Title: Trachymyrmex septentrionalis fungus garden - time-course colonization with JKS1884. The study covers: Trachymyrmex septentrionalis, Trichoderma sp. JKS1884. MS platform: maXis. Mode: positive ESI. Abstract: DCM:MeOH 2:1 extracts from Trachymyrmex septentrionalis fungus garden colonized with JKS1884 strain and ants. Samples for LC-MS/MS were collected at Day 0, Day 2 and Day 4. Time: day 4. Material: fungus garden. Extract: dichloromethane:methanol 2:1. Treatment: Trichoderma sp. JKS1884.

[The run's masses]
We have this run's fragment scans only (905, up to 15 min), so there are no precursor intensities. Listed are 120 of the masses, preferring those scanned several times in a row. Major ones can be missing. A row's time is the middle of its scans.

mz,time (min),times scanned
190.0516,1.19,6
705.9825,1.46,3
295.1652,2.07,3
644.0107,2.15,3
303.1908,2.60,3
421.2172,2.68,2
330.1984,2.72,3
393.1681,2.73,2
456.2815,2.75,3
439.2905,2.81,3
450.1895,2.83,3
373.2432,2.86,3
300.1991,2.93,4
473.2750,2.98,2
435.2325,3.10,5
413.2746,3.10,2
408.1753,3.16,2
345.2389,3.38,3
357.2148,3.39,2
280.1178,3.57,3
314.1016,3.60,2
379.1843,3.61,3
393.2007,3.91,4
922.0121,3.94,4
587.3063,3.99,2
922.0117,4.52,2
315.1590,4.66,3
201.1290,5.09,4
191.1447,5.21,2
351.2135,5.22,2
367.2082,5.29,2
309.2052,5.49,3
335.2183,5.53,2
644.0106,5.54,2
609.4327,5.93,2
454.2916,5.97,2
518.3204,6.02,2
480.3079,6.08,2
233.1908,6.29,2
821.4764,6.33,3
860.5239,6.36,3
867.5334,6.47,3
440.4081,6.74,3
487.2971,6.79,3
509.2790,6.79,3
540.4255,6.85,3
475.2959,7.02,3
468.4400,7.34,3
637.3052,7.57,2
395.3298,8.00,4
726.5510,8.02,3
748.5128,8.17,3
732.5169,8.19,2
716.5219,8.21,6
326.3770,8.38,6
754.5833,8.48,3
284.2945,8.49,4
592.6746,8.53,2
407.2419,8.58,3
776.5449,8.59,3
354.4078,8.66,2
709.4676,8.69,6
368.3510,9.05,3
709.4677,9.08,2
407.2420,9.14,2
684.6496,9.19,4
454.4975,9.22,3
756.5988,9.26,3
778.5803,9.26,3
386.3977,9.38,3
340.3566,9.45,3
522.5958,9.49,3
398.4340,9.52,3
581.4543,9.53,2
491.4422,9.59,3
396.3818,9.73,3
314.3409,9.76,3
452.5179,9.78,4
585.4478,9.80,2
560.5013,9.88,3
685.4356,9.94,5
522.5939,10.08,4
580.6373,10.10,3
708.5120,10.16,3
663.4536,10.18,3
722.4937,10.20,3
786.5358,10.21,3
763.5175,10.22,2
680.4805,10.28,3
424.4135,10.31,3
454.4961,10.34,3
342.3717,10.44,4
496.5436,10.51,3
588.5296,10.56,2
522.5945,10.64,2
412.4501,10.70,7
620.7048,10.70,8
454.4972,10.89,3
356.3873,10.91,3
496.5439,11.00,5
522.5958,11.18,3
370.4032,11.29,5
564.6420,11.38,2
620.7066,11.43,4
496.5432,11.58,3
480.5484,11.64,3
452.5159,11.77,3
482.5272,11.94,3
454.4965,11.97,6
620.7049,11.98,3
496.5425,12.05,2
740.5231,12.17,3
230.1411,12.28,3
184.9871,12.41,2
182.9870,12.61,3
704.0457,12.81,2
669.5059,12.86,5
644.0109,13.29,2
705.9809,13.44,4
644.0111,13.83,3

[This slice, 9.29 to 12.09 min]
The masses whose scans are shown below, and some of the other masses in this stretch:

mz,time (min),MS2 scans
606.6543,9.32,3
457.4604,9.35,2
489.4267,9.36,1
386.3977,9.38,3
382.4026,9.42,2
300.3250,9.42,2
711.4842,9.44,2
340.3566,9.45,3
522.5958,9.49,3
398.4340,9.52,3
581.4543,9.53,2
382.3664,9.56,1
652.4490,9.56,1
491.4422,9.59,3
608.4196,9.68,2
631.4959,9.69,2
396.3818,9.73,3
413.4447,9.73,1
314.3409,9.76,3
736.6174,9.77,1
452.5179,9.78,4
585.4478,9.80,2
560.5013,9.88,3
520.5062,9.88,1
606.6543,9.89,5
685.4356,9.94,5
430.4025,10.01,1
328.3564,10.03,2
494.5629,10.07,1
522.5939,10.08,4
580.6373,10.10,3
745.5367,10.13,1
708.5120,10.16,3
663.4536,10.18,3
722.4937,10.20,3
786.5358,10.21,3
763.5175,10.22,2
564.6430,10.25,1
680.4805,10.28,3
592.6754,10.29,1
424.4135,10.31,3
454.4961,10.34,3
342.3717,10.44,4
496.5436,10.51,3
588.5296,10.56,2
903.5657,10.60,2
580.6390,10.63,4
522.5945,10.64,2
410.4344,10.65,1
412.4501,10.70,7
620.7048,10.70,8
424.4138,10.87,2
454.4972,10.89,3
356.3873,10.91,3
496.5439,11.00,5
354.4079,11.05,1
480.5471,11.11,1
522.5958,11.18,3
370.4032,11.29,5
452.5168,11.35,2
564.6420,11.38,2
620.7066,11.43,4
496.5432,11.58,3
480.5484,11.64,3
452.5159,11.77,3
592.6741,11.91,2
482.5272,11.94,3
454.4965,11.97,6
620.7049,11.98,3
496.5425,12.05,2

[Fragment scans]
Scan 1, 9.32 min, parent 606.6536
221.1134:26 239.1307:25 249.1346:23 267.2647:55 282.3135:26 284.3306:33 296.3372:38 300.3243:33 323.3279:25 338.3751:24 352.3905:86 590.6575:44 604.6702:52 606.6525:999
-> No confident match or formula.

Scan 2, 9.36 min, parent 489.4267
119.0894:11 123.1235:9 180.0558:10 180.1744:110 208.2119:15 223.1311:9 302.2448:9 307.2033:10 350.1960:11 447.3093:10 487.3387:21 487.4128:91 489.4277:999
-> Ion formula probably C30H58NaO3+. Another ion of the same compound would help confirm this.

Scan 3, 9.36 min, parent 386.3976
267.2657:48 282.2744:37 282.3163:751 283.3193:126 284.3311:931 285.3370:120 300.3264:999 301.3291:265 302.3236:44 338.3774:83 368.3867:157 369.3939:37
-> Assigned product ions: 300.3264 C19H42NO+, 284.3311 C19H42N+, 282.3163 C19H40N+. Ion C24H52NO2+, likely [M+H]+ of C24H51NO2; structure open. (p = 0.71)

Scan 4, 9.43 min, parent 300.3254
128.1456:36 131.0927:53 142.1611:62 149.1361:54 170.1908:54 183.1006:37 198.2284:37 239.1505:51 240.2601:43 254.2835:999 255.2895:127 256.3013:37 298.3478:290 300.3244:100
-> Composition C19H42NO+; not identified further. This scan alone may not settle the call.

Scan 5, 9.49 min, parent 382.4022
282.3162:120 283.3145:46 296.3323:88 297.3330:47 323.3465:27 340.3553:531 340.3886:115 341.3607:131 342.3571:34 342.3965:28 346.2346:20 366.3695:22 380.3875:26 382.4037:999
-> Ion formula probably C25H52NO+. This scan alone may not settle the call.

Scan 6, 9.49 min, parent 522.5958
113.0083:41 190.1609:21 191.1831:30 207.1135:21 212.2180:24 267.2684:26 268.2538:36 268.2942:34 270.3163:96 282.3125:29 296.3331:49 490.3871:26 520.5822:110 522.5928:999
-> Formula candidates: C36H76N+, score 0.20.

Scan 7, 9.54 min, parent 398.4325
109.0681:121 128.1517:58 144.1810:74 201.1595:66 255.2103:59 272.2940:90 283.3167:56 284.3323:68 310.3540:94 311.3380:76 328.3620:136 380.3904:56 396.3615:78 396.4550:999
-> Ion formula probably C26H56NO+. This scan alone may not settle the call. Much of the strong signal is not assigned to this ion.

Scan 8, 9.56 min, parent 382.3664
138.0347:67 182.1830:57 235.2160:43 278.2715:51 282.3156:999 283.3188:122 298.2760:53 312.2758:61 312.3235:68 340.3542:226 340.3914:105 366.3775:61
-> Ion formula probably C24H48NO2+. This scan alone may not settle the call. (p = 0.88)

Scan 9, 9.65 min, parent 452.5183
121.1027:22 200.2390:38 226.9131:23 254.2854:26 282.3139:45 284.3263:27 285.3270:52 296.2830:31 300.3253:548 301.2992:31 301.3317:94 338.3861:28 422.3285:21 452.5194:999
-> Assigned ions: 254.2854 C17H36N+, 200.2390 C13H30N+. Ion formula probably C31H66N+.

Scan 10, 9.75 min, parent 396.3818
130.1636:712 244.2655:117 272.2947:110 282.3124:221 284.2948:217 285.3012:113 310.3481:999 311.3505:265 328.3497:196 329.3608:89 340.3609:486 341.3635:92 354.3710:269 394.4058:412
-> Ion formula probably C25H50NO2+. This scan alone may not settle the call.

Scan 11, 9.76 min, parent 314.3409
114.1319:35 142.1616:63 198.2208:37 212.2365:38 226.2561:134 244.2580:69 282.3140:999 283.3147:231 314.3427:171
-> Ion formula probably C20H44NO+. This scan alone may not settle the call.

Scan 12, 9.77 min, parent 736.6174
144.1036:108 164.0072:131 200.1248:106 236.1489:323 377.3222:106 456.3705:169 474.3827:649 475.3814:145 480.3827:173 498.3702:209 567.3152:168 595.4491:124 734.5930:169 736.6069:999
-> Small ions: 144.1036 C7H14NO2+.

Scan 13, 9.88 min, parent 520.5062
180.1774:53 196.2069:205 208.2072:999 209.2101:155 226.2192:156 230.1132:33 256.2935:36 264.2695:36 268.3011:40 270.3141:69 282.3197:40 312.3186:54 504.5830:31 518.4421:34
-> Ion formula probably C34H66NO2+. This scan alone may not settle the call. (p = 0.80)

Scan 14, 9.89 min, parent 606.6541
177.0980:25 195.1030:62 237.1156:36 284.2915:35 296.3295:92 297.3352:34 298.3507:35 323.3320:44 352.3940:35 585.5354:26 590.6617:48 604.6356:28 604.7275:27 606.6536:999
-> Reads as siloxane background ion. This scan alone may not settle the call. (p = 0.91)

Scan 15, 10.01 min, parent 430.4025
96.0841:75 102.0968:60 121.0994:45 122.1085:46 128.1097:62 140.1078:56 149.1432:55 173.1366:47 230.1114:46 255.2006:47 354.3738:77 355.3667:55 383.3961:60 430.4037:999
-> Ion formula probably C29H52NO+. This scan alone may not settle the call.

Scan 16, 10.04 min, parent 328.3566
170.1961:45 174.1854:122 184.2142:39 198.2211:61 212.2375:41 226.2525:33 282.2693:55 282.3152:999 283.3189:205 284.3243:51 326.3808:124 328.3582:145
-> Ion C21H46NO+, likely [M+H]+ of C21H45NO; structure open. This scan alone may not settle the call. (p = 0.84)

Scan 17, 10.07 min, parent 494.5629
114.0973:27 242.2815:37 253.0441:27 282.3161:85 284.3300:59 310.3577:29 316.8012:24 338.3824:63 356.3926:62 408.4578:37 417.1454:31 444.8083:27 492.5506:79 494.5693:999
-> Ion formula probably C34H72N+. This scan alone may not settle the call.

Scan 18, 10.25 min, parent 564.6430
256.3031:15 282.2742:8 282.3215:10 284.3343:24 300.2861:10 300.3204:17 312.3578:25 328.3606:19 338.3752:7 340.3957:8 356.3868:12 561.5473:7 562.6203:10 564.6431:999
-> Assigned ions: 340.3957 C23H50N+, 284.3343 C19H42N+. Ion formula probably C39H82N+.

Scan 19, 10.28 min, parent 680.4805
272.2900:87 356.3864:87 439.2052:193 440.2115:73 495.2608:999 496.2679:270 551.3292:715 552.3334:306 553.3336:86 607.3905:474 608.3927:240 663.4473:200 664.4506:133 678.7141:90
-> Fragment formulas: 664.4506 C41H63NO4P+, 608.3927 C37H55NO4P+, 607.3905 C38H56O4P+, 551.3292 C34H48O4P+, 439.2052 C26H32O4P+. Ion formula probably C42H67NO4P+.

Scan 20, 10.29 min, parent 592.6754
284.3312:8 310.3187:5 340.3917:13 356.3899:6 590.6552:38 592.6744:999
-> Composition C41H86N+; not identified further. This scan alone may not settle the call.

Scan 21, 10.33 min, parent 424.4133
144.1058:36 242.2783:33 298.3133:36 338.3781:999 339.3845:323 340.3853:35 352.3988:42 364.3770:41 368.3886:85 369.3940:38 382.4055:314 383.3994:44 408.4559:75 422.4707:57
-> Losses from the precursor: C2H2O to 382.4055. Ion formula probably C27H54NO2+. This scan alone may not settle the call. (p = 0.80)

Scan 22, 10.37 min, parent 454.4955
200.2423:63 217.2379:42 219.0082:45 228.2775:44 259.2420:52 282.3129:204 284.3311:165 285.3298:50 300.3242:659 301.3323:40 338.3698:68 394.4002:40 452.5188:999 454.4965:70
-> Ion formula probably C30H64NO+. This scan alone may not settle the call.

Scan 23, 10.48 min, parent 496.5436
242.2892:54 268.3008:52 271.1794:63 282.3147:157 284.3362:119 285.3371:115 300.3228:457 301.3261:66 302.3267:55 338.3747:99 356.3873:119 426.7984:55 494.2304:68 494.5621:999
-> Composition C33H70NO+; not identified further. This scan alone may not settle the call. Much of the strong signal is not assigned to this ion.

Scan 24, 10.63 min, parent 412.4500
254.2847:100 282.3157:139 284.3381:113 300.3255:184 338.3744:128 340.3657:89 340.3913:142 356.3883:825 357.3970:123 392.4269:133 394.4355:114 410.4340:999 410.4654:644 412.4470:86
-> Losses from the precursor: C4H8 to 356.3883. Ion formula probably C27H58NO+. This scan alone may not settle the call.

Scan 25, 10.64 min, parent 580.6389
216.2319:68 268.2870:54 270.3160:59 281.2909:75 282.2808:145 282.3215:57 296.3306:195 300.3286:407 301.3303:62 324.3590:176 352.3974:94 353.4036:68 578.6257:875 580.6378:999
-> Fragment formulas: 352.3974 C24H50N+, 300.3286 C19H42NO+, 270.3160 C18H40N+, 216.2319 C13H30NO+. Ion formula probably C39H82NO+.

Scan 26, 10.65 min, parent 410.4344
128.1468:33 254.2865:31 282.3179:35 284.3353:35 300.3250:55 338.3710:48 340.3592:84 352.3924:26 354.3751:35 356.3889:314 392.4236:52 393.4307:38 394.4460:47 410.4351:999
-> Losses from the precursor: C4H8 to 354.3751. Ion formula probably C27H56NO+. This scan alone may not settle the call. (p = 0.82).
Chance of each structure for C27H55NO [M+H]+: 1-hydroxy-2,2,6,6-tetramethyl-4-octadecylpiperidine, CCCCCCCCCCCCCCCCCCC1CC(C)(C)N(O)C(C)(C)C1, p=0.13; 13-(nitrosomethyl)hexacosane, CCCCCCCCCCCCCC(CCCCCCCCCCCC)CN=O, p=0.03; other, p=0.84

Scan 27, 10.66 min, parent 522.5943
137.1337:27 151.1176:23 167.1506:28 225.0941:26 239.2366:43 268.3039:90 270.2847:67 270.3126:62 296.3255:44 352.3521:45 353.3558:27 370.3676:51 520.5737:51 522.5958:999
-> Ion formula probably C36H76N+.

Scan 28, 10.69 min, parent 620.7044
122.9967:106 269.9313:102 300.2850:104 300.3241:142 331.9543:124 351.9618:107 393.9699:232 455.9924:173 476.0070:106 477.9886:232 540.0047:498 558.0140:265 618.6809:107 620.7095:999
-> Reads as inorganic or metal-containing ion. This scan alone may not settle the call. (p = 0.78)

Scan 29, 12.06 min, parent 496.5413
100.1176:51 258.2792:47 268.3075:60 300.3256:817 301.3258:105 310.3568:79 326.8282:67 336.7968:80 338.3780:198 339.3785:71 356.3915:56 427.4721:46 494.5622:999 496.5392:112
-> Composition C33H70NO+; not identified further. This scan alone may not settle the call.

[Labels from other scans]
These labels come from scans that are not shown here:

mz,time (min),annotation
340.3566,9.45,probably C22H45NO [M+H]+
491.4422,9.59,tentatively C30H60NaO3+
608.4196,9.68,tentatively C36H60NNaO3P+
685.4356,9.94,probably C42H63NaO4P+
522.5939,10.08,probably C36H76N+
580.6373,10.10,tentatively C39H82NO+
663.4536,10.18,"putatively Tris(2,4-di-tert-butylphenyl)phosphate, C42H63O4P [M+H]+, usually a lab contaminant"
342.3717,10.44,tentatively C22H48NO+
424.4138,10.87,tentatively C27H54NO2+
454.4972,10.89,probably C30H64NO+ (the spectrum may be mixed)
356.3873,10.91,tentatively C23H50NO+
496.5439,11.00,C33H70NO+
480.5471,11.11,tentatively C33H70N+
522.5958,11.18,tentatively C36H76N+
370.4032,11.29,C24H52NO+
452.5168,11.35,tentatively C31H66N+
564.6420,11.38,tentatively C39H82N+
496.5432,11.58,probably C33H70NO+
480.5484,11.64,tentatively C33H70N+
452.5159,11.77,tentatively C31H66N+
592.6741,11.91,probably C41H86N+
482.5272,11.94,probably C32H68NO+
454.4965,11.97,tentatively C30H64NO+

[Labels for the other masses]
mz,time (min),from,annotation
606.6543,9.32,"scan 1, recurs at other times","unknown (perhaps background, or a peak's tail)"
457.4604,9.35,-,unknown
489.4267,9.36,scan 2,tentatively C30H58NaO3+
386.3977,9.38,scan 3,probably C24H51NO2 [M+H]+
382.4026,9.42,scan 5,tentatively C25H52NO+
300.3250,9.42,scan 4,probably C19H42NO+
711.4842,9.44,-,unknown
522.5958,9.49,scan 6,unknown
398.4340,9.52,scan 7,tentatively C26H56NO+ (the spectrum may be mixed)
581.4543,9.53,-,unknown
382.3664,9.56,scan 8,tentatively C24H48NO2+
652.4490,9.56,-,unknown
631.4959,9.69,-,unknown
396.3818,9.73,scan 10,tentatively C25H50NO2+
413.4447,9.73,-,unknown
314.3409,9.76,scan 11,tentatively C20H44NO+
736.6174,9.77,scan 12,unknown
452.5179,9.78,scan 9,tentatively C31H66N+
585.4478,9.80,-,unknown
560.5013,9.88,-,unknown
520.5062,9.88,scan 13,tentatively C34H66NO2+
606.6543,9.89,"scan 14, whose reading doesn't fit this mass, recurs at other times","unknown (perhaps background, or a peak's tail)"
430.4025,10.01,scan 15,tentatively C29H52NO+
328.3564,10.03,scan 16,probably C21H45NO [M+H]+
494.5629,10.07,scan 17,tentatively C34H72N+
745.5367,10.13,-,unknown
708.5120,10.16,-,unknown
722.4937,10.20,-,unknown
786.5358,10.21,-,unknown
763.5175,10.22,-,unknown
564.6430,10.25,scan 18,tentatively C39H82N+
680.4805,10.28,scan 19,tentatively C42H67NO4P+
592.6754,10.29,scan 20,probably C41H86N+
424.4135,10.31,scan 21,tentatively C27H54NO2+
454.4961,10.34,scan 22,tentatively C30H64NO+
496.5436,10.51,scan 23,probably C33H70NO+ (the spectrum may be mixed)
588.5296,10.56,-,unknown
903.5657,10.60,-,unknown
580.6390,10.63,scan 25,tentatively C39H82NO+
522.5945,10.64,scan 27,tentatively C36H76N+
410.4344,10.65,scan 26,tentatively C27H56NO+
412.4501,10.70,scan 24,tentatively C27H58NO+
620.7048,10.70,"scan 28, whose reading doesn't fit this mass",unknown
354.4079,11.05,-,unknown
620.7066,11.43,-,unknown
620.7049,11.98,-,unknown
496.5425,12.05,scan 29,probably C33H70NO+